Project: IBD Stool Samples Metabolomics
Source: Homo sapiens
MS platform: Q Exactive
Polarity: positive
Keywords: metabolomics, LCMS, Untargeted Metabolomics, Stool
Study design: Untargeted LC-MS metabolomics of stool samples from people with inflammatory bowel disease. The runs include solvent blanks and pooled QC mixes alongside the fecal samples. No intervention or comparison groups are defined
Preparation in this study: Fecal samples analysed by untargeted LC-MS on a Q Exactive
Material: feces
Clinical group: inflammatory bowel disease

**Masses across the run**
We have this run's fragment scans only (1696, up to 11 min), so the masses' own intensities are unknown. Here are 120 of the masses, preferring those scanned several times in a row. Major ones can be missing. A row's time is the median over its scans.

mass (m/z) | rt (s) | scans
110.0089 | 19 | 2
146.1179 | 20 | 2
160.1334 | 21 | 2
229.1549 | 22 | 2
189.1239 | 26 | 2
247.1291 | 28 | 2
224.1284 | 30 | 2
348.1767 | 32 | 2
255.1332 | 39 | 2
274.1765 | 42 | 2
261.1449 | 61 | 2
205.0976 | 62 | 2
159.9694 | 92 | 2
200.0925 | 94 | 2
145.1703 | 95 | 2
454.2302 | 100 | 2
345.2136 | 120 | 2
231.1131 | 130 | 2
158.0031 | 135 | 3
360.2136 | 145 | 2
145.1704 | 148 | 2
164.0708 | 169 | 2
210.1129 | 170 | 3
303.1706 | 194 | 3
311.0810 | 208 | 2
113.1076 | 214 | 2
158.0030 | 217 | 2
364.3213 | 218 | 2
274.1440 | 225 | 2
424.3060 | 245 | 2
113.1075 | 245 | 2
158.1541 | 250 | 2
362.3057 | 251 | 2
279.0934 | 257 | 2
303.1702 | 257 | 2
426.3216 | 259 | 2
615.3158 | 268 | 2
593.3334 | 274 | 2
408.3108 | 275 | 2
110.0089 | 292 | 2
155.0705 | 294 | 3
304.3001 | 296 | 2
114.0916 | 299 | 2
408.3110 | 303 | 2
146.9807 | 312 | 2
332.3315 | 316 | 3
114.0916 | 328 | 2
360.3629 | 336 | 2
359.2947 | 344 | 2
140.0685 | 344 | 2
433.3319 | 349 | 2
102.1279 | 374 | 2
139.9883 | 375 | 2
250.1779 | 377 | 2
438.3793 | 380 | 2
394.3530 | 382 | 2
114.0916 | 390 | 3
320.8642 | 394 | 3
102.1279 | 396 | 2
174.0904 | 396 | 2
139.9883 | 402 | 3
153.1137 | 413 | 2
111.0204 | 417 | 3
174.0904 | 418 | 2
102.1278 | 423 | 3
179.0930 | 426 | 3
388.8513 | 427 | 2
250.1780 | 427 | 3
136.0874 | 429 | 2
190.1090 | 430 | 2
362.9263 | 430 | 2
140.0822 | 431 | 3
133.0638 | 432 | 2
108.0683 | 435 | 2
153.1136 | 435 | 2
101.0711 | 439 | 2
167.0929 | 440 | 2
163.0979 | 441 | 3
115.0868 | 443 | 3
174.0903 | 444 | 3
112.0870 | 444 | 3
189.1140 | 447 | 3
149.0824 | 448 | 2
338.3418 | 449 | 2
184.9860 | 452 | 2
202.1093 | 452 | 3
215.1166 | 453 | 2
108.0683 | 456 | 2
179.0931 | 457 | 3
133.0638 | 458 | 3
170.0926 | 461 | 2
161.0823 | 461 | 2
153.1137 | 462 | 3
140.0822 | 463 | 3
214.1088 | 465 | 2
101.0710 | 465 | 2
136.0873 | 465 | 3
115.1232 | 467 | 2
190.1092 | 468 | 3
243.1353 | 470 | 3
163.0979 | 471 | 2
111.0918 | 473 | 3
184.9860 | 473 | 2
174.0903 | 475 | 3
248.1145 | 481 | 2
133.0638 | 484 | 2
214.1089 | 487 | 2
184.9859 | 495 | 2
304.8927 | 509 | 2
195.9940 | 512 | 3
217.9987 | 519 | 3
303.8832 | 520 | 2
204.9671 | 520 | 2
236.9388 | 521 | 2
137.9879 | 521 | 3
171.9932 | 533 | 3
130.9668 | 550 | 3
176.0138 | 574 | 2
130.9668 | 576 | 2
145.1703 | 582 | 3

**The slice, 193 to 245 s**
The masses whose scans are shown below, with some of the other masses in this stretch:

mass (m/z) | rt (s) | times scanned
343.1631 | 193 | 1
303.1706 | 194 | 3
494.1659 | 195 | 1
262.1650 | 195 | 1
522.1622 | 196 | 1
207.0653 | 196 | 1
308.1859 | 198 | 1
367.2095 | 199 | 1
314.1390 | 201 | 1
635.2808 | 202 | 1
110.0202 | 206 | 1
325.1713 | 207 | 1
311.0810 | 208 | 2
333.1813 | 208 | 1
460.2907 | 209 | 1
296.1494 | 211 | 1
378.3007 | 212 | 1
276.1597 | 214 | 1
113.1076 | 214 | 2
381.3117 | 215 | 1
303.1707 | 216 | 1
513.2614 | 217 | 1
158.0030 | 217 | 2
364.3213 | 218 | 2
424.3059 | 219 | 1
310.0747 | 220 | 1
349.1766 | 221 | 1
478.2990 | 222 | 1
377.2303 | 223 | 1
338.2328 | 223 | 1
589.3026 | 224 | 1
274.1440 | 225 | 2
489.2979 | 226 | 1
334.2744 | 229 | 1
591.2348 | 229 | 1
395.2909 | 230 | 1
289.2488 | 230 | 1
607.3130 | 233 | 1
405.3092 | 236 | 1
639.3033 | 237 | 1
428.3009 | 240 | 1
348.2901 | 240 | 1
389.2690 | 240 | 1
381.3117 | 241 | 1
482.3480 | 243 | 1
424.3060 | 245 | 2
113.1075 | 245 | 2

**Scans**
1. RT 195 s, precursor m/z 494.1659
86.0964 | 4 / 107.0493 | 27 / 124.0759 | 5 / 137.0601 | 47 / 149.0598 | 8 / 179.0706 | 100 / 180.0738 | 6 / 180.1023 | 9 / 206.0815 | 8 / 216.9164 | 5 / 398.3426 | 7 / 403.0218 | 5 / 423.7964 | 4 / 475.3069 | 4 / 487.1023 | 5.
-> Formula candidates: C23H28NO11+, score 0.80. If right, neutral C23H24O11, [M+NH4]+. Under C23H28NO11+: peaks explained: 206.0815 C11H12NO3+, 180.1023 C10H14NO2+, 179.0706 C10H11O3+, 149.0598 C9H9O2+, 137.0601 C8H9O2+, 107.0493 C7H7O+.

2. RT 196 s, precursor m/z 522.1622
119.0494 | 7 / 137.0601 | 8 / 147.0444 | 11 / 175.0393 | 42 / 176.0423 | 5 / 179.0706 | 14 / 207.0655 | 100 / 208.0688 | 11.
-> The ion is C24H28NO12+. Class: Cinnamic acids and derivatives.
Peak assignments:
  207.0655: C11H11O4+
  179.0706: C10H11O3+
  175.0393: C10H7O3+
  147.0444: C9H7O2+
  137.0601: C8H9O2+
  119.0494: C8H7O+

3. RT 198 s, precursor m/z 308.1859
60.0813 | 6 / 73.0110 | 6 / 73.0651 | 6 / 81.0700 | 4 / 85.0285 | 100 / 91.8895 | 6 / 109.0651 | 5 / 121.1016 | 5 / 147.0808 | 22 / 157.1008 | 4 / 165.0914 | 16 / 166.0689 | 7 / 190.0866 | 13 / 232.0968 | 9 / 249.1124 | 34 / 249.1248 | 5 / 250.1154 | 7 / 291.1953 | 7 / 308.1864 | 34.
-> The ion is C17H26NO4+.
Chance of each structure for C17H25NO4 [M+H]+:
  CC(C)c1ccc(C(=O)OC(CC(=O)[O-])C[N+](C)(C)C)cc1 (in silico), p=13%
  CCCc1ccc(C(=O)OC(CC(=O)[O-])C[N+](C)(C)C)cc1 (in silico), p=4%
  something else, p=83%
Peak assignments:
  308.1864: C17H26NO4+ (precursor)
  249.1124: C14H17O4+
  190.0866: C11H12NO2+
  165.0914: C10H13O2+
  157.1008: C12H13+
  147.0808: C10H11O+
  121.1016: C9H13+
  109.0651: C7H9O+
  85.0285: C4H5O2+
  81.0700: C6H9+
  73.0651: C4H9O+
  60.0813: C3H10N+

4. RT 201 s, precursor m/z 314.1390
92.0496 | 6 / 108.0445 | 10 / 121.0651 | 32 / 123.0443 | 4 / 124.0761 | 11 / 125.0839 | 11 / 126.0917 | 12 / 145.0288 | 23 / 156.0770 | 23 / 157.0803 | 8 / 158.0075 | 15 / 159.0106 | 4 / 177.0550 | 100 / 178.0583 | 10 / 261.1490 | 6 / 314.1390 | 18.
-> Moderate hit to feruloyltyramine, COc1cc(C=CC(O)=NCCc2ccc(O)cc2)ccc1O; C18H19NO4 as [M+H]+. The formula is firmer than the structure. Compound class: Benzenoids / Phenols.
Peak assignments:
  314.1390: C18H20NO4+ (precursor)
  177.0550: C10H9O3+
  145.0288: C9H5O2+
  121.0651: C8H9O+

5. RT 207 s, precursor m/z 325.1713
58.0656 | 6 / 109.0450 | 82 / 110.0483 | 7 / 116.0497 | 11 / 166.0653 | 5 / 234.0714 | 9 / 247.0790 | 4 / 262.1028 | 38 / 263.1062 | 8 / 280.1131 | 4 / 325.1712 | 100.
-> [M+H]+, C20H21FN2O, CN(C)CCCC1(c2ccc(F)cc2)OCc2cc(C#N)ccc21, Citalopram [level 2]. Compound class: Benzenoids > Benzene and substituted derivatives.
Peak assignments:
  325.1712: C20H22FN2O+ (precursor)
  280.1131: C18H15FNO+
  262.1028: C18H13FN+
  166.0653: C12H8N+
  116.0497: C8H6N+
  109.0450: C7H6F+ fluorobenzyl
  58.0656: C3H8N+ dimethyliminium

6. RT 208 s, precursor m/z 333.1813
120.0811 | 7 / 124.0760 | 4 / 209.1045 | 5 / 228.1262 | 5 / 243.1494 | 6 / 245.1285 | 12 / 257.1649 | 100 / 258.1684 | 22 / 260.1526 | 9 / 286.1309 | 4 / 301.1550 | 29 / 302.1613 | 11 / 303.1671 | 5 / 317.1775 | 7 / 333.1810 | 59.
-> Ion C18H25N2O4+, likely [M+H]+ of C18H24N2O4; structure open.
Peak assignments:
  333.1810: C18H25N2O4+ (precursor)
  301.1550: C17H21N2O3+
  257.1649: C16H21N2O+
  245.1285: C14H17N2O2+
  243.1494: C15H19N2O+
  124.0760: C7H10NO+
  120.0811: C8H10N+

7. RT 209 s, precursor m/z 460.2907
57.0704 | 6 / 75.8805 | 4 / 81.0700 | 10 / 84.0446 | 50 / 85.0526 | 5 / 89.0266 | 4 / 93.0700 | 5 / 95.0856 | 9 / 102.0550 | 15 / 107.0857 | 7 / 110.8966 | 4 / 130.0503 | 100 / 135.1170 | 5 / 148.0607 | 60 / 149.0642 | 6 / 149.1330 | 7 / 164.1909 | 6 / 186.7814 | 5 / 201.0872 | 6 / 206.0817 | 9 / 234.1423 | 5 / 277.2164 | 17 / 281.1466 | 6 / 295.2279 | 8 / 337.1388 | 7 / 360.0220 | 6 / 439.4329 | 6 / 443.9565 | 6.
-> Ion C23H42NO8+, likely [M+H]+ of C23H41NO8; structure open. Class: Carboxylic acids and derivatives.
Peak assignments:
  295.2279: C18H31O3+
  277.2164: C18H29O2+
  206.0817: C11H12NO3+
  149.1330: C11H17+
  148.0607: C5H10NO4+
  135.1170: C10H15+
  130.0503: C5H8NO3+
  107.0857: C8H11+
  102.0550: C4H8NO2+
  95.0856: C7H11+
  93.0700: C7H9+
  84.0446: C4H6NO+
  81.0700: C6H9+
  57.0704: C4H9+

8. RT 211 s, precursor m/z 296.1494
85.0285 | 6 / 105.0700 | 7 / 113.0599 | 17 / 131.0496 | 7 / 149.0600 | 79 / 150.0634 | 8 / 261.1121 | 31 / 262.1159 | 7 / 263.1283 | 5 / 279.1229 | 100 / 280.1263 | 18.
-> Ion C15H22NO5+, likely [M+NH4]+ of C15H18O5; structure open.
Chance of each structure for C15H18O5 [M+NH4]+:
  CC(CC(=O)CC(C)c1ccc(C(=O)O)cc1)C(=O)O (in silico), p=12%
  something else, p=88%
Peak assignments:
  279.1229: C15H19O5+
  261.1121: C15H17O4+
  149.0600: C9H9O2+
  131.0496: C9H7O+
  113.0599: C6H9O2+
  105.0700: C8H9+
  85.0285: C4H5O2+

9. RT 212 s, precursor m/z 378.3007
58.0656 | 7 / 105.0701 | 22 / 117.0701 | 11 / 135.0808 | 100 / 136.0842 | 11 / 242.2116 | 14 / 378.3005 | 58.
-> The ion is C23H40NO3+.
Peak assignments:
  378.3005: C23H40NO3+ (precursor)
  242.2116: C14H28NO2+
  135.0808: C9H11O+
  117.0701: C9H9+
  105.0701: C8H9+
  58.0656: C3H8N+

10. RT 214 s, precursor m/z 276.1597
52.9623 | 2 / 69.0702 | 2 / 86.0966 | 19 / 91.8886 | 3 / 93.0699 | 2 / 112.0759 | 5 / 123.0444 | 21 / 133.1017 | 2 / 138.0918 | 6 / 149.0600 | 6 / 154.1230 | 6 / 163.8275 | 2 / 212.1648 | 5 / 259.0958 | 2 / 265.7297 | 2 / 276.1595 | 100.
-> Ion C16H22NO3+, likely [M+H]+ of C16H21NO3; structure open.
Chance of each structure for C16H21NO3 [M+H]+:
  O=C(C=CCCc1ccc(O)c(O)c1)N1CCCCC1 (in silico), p=18%
  something else, p=82%
Peak assignments:
  276.1595: C16H22NO3+ (precursor)
  154.1230: C9H16NO+
  149.0600: C9H9O2+
  138.0918: C8H12NO+
  133.1017: C10H13+
  123.0444: C7H7O2+
  112.0759: C6H10NO+
  93.0699: C7H9+
  86.0966: C5H12N+
  69.0702: C5H9+

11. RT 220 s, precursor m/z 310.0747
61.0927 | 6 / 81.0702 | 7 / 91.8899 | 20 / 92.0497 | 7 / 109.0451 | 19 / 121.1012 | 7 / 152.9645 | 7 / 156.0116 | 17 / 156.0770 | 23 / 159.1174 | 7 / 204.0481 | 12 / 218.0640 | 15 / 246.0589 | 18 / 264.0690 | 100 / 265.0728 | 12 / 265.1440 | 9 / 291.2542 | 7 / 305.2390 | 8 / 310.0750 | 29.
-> Ion C14H16NO5S+, likely [M+H]+ of C14H15NO5S; structure open.
Chance of each structure for C14H15NO5S [M+H]+:
  2-[2-(3,4,5-trimethoxyphenyl)-1,3-thiazol-4-yl]acetic Acid, COc1cc(-c2nc(CC(=O)O)cs2)cc(OC)c1OC, p=29%
  something else, p=71%
Peak assignments:
  310.0750: C14H16NO5S+ (precursor)
  264.0690: C13H14NO3S+
  246.0589: C13H12NO2S+
  218.0640: C12H12NOS+
  204.0481: C11H10NOS+
  159.1174: C12H15+
  156.0116: C6H6NO2S+
  121.1012: C9H13+
  92.0497: C6H6N+
  81.0702: C6H9+

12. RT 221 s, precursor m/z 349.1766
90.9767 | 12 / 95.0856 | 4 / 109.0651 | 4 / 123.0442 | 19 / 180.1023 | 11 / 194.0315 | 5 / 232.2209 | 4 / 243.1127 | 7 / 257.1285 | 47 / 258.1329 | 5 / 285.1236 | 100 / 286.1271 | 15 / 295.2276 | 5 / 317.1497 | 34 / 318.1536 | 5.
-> Ion C18H25N2O5+, likely [M+H]+ of C18H24N2O5; structure open.
Peak assignments:
  317.1497: C17H21N2O4+
  285.1236: C16H17N2O3+
  257.1285: C15H17N2O2+
  243.1127: C14H15N2O2+
  180.1023: C10H14NO2+
  123.0442: C7H7O2+
  109.0651: C7H9O+
  95.0856: C7H11+

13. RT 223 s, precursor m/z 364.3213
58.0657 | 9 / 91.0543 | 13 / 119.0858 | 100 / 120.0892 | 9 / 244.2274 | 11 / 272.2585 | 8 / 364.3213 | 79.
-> The ion is C23H42NO2+. Class: Benzene and substituted derivatives.
Peak assignments:
  364.3213: C23H42NO2+ (precursor)
  272.2585: C16H34NO2+
  244.2274: C14H30NO2+
  119.0858: C9H11+
  91.0543: C7H7+
  58.0657: C3H8N+

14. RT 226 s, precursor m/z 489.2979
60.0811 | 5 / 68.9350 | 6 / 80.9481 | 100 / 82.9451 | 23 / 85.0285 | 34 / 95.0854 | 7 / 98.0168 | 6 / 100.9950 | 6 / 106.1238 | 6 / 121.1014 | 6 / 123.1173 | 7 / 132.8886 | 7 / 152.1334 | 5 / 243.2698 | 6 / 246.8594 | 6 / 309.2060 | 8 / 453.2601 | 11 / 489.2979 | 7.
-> Best ion formula, uncertain: C27H46KO5+. Another ion of the same compound would help confirm this. Some main peaks are unassigned, so the spectrum may be mixed.

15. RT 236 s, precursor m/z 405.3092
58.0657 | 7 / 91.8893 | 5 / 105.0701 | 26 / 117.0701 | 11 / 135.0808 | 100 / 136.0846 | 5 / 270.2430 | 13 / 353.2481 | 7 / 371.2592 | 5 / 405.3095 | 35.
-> Ion C22H42N2NaO3+, likely [M+Na]+ of C22H42N2O3; structure open. Another ion of the same compound would help confirm this.
Peak assignments:
  405.3095: C22H42N2NaO3+ (precursor)
  270.2430: C16H32NO2+
  135.0808: C9H11O+
  117.0701: C9H9+
  105.0701: C8H9+
  58.0657: C3H8N+

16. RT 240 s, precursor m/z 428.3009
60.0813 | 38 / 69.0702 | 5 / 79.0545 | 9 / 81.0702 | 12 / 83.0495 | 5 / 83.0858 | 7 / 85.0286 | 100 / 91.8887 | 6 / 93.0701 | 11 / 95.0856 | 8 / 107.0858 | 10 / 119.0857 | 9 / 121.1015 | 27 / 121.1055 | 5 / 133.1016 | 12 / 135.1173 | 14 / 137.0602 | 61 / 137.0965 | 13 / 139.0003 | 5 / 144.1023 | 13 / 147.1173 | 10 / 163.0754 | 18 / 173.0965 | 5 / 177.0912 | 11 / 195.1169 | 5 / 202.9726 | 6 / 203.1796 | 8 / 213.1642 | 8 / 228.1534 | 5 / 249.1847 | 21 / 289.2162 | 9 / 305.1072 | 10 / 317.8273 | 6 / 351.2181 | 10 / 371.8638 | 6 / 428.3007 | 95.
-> [M+H]+ of CAR 16:2;O2, C23H41NO6 (rule-based lipid annotation).
Peak assignments:
  428.3007: C23H42NO6+ (precursor)
  351.2181: C20H31O5+
  249.1847: C16H25O2+
  213.1642: C16H21+
  203.1796: C15H23+
  195.1169: C15H15+
  177.0912: C11H13O2+
  173.0965: C12H13O+
  163.0754: C10H11O2+
  147.1173: C11H15+
  144.1023: C7H14NO2+
  137.0965: C9H13O+
  137.0602: C8H9O2+
  135.1173: C10H15+
  133.1016: C10H13+
  121.1015: C9H13+
  119.0857: C9H11+
  107.0858: C8H11+
  95.0856: C7H11+
  93.0701: C7H9+
  85.0286: C4H5O2+
  83.0858: C6H11+
  83.0495: C5H7O+
  81.0702: C6H9+
  79.0545: C6H7+
  69.0702: C5H9+
  60.0813: C3H10N+

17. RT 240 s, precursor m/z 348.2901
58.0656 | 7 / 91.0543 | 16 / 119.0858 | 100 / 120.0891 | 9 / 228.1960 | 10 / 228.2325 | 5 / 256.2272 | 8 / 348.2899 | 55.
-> Best ion formula, uncertain: C22H38NO2+. Another ion of the same compound would help confirm this.
Peak assignments:
  348.2899: C22H38NO2+ (precursor)
  256.2272: C15H30NO2+
  228.2325: C14H30NO+
  228.1960: C13H26NO2+
  119.0858: C9H11+
  91.0543: C7H7+
  58.0656: C3H8N+

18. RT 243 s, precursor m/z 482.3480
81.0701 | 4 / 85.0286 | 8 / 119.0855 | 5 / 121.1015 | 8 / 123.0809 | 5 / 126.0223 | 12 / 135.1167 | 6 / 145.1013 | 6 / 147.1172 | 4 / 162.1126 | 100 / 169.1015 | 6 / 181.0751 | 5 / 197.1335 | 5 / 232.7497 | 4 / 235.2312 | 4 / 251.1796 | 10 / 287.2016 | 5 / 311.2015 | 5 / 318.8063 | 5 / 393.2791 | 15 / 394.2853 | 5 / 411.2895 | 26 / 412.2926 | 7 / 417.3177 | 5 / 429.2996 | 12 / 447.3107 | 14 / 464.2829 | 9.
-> The ion is C27H48NO6+.
Peak assignments:
  447.3107: C27H43O5+
  429.2996: C27H41O4+
  411.2895: C27H39O3+
  393.2791: C27H37O2+
  251.1796: C19H23+
  197.1335: C15H17+
  169.1015: C13H13+
  162.1126: C7H16NO3+
  147.1172: C11H15+
  145.1013: C11H13+
  135.1167: C10H15+
  123.0809: C8H11O+
  121.1015: C9H13+
  119.0855: C9H11+
  85.0286: C4H5O2+
  81.0701: C6H9+

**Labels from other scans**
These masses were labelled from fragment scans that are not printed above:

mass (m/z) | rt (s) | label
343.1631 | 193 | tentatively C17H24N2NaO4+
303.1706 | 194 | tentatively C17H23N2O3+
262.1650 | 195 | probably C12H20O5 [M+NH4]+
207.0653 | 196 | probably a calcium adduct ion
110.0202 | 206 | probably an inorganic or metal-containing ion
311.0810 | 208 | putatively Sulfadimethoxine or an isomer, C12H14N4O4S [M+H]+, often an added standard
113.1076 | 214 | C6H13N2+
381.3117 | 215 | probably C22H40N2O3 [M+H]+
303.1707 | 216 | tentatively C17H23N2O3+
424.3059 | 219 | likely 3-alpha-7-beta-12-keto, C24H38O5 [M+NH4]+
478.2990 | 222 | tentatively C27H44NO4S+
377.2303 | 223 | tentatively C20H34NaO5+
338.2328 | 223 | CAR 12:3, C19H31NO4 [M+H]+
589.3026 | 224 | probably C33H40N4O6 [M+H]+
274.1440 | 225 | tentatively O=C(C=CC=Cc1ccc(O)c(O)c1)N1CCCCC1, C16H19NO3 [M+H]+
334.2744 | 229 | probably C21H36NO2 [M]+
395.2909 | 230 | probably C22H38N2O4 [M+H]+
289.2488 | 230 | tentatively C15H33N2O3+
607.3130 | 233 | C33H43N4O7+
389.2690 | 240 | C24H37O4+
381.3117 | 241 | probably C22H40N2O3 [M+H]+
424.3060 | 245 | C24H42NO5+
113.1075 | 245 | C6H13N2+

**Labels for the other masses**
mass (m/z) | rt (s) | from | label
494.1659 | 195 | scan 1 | unknown
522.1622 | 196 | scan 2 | C24H28NO12+
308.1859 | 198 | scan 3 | C17H26NO4+
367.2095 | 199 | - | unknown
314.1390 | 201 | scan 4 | tentatively feruloyltyramine or an isomer, C18H19NO4 [M+H]+
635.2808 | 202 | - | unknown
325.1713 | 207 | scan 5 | putatively Citalopram, C20H21FN2O [M+H]+
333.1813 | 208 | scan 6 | probably C18H24N2O4 [M+H]+
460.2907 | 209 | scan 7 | probably C23H41NO8 [M+H]+
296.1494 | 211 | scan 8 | probably C15H18O5 [M+NH4]+
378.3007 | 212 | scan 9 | C23H40NO3+
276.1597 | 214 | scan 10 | probably C16H21NO3 [M+H]+
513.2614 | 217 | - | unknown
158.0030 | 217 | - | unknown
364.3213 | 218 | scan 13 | C23H42NO2+
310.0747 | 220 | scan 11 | probably C14H15NO5S [M+H]+
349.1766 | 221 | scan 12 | probably C18H24N2O5 [M+H]+
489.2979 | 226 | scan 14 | tentatively C27H46KO5+ (the spectrum may be mixed)
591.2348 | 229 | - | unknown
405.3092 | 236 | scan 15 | probably C22H42N2O3 [M+Na]+
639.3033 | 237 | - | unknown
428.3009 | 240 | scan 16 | CAR 16:2;O2, C23H41NO6 [M+H]+
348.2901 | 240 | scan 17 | tentatively C22H38NO2+
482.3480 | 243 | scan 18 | C27H48NO6+